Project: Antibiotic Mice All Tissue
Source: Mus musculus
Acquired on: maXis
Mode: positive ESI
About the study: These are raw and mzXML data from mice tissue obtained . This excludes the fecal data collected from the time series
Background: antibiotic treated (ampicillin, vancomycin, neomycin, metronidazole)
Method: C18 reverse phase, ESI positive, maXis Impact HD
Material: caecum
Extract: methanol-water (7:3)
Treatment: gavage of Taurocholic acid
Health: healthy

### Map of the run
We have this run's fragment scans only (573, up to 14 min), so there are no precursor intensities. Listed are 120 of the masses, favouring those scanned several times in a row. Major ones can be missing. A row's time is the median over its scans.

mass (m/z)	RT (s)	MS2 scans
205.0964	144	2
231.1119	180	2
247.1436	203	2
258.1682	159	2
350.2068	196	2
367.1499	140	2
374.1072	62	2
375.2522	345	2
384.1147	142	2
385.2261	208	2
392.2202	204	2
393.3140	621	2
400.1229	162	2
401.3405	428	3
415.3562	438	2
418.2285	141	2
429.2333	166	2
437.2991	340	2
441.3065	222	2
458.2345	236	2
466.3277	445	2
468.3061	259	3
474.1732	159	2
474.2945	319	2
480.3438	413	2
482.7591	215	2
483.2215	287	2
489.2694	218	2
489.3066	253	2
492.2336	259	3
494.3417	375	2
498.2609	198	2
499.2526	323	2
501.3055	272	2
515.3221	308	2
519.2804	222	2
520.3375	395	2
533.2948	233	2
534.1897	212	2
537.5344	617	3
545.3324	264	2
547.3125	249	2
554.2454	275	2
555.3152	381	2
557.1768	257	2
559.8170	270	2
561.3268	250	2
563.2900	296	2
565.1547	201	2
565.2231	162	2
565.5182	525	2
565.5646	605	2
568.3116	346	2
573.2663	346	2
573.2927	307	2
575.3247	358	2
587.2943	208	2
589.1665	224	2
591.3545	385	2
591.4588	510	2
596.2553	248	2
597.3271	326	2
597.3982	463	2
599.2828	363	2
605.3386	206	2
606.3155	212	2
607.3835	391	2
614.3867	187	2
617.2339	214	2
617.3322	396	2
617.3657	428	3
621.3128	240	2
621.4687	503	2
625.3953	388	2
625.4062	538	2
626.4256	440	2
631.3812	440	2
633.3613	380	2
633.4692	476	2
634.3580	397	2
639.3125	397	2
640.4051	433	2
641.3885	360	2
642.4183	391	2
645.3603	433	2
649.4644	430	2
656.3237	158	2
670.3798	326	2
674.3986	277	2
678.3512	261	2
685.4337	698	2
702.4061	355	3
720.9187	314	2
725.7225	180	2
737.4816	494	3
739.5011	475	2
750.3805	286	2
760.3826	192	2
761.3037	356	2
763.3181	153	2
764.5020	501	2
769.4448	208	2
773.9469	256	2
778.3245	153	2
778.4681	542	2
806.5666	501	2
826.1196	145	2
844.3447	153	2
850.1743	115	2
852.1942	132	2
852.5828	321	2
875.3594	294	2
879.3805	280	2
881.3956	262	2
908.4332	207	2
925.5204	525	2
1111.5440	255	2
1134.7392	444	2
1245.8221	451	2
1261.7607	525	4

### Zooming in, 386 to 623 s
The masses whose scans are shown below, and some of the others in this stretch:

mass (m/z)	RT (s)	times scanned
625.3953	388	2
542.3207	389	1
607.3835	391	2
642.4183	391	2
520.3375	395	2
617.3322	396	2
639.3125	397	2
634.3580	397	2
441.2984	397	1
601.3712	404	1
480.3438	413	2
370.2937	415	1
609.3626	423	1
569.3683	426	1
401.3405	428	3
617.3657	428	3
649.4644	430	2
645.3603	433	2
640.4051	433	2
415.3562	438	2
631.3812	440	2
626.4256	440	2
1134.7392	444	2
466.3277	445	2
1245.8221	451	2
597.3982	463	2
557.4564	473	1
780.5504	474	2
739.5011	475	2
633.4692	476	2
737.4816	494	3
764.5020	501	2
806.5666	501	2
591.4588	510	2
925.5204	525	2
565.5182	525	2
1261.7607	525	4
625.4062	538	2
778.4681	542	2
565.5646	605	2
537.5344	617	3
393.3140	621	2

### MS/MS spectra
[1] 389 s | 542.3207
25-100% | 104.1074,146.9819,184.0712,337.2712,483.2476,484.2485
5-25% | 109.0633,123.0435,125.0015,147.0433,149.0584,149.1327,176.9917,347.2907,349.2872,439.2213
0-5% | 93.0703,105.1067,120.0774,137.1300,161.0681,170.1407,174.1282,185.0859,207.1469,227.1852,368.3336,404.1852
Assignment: The ion is C26H50NNaO7P+. Class: Glycerophospholipids.
Annotated peaks: 483.2476: C23H41NaO7P+ (C3H9N lost); 439.2213: C21H37NaO6P+; 347.2907: C21H40NaO2+; 337.2712: C19H38NaO3+; 176.9917: C3H7NaO5P+; 174.1282: C12H16N+; 149.1327: C11H17+; 149.0584: C7H10NaO2+; 147.0433: C9H7O2+; 146.9819: C2H5NaO4P+; 123.0435: C7H7O2+; 109.0633: C5H10NaO+; 104.1074: C5H14NO+; 93.0703: C7H9+

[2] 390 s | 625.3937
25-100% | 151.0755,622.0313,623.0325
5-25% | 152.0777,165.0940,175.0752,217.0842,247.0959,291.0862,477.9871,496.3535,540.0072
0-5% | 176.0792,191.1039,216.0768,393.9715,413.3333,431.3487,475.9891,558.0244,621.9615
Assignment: Likely formula C34H56O10 ([M+H]+, ion C34H57O10+).
Annotated peaks: 291.0862: C15H15O6+; 247.0959: C14H15O4+; 175.0752: C11H11O2+; 151.0755: C9H11O2+

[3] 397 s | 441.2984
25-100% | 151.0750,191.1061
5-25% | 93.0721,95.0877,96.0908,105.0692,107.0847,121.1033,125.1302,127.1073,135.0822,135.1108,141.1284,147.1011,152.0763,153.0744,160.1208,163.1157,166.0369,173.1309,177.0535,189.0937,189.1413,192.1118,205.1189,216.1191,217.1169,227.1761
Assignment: The ion is C28H41O4+.
Annotated peaks: 191.1061: C12H15O2+; 151.0750: C9H11O2+; 147.1011: C7H15O3+; 141.1284: C9H17O+; 107.0847: C8H11+; 105.0692: C8H9+
Structure candidates for C28H40O4 [M+H]+, most likely first: 13'-carboxy-gamma-tocotrienol, CC(=CCCC(C)=CCCC1(C)CCc2cc(O)c(C)c(C)c2O1)CCC=C(C)C(=O)O: 7%; CC(=CCCC(C)=CCCC1(C)CCc2c(C)c(O)cc(C)c2O1)CCC=C(C)C(=O)O: 4%; other: 89%

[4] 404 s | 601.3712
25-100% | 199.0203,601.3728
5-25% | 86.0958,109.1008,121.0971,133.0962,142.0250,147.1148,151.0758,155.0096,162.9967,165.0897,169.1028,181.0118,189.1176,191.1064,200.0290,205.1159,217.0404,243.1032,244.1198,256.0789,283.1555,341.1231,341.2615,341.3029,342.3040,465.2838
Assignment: Ion formula probably C35H53O8+. A better scan would help confirm this. Some main peaks are unassigned, so the spectrum may be mixed.

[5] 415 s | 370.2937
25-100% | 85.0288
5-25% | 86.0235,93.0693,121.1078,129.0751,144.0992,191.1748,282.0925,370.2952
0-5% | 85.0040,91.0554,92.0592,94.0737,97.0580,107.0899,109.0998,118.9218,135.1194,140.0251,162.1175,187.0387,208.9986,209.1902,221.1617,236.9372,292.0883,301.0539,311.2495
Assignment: The ion is C21H40NO4+.
Annotated peaks: 370.2952: C21H40NO4+ (precursor); 93.0693: C7H9+; 86.0235: C3H4NO2+; 85.0288: C4H5O2+

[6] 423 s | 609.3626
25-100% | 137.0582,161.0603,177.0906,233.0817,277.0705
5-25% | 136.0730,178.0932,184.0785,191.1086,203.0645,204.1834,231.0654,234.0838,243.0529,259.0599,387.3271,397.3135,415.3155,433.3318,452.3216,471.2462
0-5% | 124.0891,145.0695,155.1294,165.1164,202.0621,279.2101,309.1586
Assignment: Ion formula probably C33H53O10+. This spectrum alone may not be enough to confirm it.
Annotated peaks: 433.3318: C27H45O4+; 387.3271: C26H43O2+; 279.2101: C21H27+; 277.0705: C14H13O6+; 259.0599: C14H11O5+; 233.0817: C13H13O4+; 231.0654: C13H11O4+; 177.0906: C11H13O2+; 161.0603: C10H9O2+

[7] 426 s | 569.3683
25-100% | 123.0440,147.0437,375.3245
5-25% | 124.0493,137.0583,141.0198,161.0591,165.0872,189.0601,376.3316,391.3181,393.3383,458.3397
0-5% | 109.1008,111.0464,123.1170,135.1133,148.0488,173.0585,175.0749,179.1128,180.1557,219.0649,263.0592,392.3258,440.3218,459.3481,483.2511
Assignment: Likely formula C31H52O9 ([M+H]+, ion C31H53O9+).
Annotated peaks: 393.3383: C25H45O3+; 375.3245: C25H43O2+; 161.0591: C10H9O2+; 147.0437: C9H7O2+; 123.0440: C7H7O2+; 109.1008: C8H13+

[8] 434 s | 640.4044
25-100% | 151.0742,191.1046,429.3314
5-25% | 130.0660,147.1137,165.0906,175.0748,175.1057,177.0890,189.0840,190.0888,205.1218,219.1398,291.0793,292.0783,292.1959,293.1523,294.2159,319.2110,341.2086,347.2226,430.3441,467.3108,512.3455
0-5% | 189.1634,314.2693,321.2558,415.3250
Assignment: Ion formula probably C34H58NO10+. This ion alone may not settle the call.

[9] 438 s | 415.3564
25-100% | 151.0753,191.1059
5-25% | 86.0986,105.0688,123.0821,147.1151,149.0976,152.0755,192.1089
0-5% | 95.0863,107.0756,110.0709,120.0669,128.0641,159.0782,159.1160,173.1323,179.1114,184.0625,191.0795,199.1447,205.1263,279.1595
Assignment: Ranked ion formulas (unconfirmed): C28H47O2+ 0.59. Assuming C28H47O2+: assigned product ions: 191.1059 C12H15O2+, 173.1323 C13H17+, 151.0753 C9H11O2+, 95.0863 C7H11+.

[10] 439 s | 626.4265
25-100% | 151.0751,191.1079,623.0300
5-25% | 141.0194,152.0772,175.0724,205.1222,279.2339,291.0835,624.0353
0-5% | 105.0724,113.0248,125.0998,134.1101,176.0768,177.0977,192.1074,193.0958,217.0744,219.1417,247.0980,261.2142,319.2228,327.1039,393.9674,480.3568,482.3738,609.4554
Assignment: Ion formula probably C34H60NO9+. A better scan would help confirm this.
Annotated peaks: 205.1222: C13H17O2+; 151.0751: C9H11O2+

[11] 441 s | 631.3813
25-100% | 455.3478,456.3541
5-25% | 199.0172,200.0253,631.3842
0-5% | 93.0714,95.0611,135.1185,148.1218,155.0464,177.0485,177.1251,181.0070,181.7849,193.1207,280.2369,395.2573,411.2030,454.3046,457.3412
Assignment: Likely formula C34H56O9 ([M+Na]+, ion C34H56NaO9+).
Annotated peaks: 455.3478: C28H48NaO3+; 155.0464: C9H8NaO+

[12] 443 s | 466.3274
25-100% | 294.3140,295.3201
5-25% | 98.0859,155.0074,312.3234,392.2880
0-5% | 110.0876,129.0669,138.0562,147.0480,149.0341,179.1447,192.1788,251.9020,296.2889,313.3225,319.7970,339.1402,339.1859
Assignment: The ion is C23H49NO6P+. A better scan would help confirm this.

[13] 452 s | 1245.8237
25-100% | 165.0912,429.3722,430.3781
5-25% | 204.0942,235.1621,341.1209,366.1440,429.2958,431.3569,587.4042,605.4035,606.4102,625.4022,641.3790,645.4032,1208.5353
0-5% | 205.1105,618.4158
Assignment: Ion formula probably C70H117O18+. This ion alone may not settle the call.
Annotated peaks: 429.3722: C29H49O2+; 165.0912: C10H13O2+

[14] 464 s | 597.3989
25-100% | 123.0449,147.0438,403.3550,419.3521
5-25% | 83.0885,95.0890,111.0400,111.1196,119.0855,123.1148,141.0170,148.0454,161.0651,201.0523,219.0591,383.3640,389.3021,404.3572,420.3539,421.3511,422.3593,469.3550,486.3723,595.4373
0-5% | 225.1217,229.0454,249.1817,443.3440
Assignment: Ion formula probably C33H57O9+.
Annotated peaks: 469.3550: C27H49O6+; 421.3511: C23H49O6+; 419.3521: C27H47O3+; 147.0438: C9H7O2+; 123.0449: C7H7O2+; 119.0855: C9H11+

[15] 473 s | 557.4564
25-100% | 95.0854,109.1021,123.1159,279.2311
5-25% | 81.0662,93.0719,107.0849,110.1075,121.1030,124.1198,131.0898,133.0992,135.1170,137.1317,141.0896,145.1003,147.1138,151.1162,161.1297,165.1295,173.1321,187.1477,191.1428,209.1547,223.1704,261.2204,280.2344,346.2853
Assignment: The ion is C36H61O4+.
Annotated peaks: 346.2853: C23H38O2+•; 279.2311: C18H31O2+; 261.2204: C18H29O+; 223.1704: C14H23O2+; 209.1547: C13H21O2+; 191.1428: C13H19O+; 187.1477: C14H19+; 173.1321: C13H17+; 145.1003: C11H13+; 137.1317: C10H17+; 135.1170: C10H15+; 123.1159: C9H15+; 109.1021: C8H13+; 107.0849: C8H11+; 95.0854: C7H11+

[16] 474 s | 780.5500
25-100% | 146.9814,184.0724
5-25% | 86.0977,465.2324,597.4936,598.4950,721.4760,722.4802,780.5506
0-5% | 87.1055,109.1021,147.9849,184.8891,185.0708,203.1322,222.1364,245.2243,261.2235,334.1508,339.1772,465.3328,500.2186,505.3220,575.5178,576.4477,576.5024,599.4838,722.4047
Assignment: Ion formula probably C42H80NNaO8P+.
Annotated peaks: 780.5506: C42H80NNaO8P+ (precursor); 721.4760: C39H71NaO8P+ (C3H9N lost); 146.9814: C2H5NaO4P+

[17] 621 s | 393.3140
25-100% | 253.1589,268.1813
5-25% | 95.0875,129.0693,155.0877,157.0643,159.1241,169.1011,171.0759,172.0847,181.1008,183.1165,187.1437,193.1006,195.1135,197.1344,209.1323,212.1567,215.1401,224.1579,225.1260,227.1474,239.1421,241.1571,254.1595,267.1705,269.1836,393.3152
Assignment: Ion formula probably C28H41O+.
Annotated peaks: 393.3152: C28H41O+ (precursor); 268.1813: C19H24O+•; 253.1589: C18H21O+; 239.1421: C17H19O+; 209.1323: C16H17+; 193.1006: C15H13+; 183.1165: C14H15+; 181.1008: C14H13+; 169.1011: C13H13+; 157.0643: C11H9O+; 129.0693: C10H9+

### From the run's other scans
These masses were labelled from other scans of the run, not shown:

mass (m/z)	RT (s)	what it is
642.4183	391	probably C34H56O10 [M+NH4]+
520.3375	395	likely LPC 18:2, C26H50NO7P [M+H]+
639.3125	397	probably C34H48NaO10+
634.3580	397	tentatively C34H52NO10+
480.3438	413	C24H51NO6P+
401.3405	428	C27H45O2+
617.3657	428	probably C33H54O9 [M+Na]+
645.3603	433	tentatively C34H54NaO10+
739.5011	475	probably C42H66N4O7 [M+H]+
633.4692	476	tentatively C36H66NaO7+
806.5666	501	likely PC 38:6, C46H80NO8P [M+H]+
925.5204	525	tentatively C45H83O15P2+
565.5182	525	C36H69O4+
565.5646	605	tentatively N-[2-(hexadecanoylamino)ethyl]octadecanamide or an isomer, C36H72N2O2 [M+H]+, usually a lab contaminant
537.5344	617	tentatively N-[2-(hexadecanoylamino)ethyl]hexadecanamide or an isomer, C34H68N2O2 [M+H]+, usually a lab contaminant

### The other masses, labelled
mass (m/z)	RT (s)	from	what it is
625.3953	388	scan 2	probably C34H56O10 [M+H]+
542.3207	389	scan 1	C26H50NNaO7P+
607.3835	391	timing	probably [M+H-H2O]+ of the molecule that gives 625.3953 (C34H56O10)
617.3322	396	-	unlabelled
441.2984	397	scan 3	C28H41O4+
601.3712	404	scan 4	tentatively C35H53O8+ (the spectrum may be mixed)
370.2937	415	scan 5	C21H40NO4+
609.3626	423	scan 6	tentatively C33H53O10+
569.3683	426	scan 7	probably C31H52O9 [M+H]+
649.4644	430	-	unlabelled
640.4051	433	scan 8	tentatively C34H58NO10+
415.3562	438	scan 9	unlabelled
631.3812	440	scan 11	probably C34H56O9 [M+Na]+
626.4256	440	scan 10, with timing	probably [M+NH4]+ of the molecule that gives 631.3812 (C34H56O9)
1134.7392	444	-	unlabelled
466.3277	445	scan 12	probably C23H49NO6P+
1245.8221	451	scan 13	tentatively C70H117O18+
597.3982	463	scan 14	tentatively C33H57O9+
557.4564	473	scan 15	C36H61O4+
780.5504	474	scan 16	tentatively C42H80NNaO8P+
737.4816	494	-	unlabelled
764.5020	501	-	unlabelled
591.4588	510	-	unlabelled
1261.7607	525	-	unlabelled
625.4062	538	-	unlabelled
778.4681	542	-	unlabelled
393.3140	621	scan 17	tentatively C28H41O+

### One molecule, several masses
- At 388 s, 2 masses probably come from one molecule, C34H56O10: 625.3953 [M+H]+ and 607.3835 [M+H-H2O]+.
- At 440 s, 2 masses probably come from one molecule, C34H56O9: 631.3812 [M+Na]+ and 626.4256 [M+NH4]+.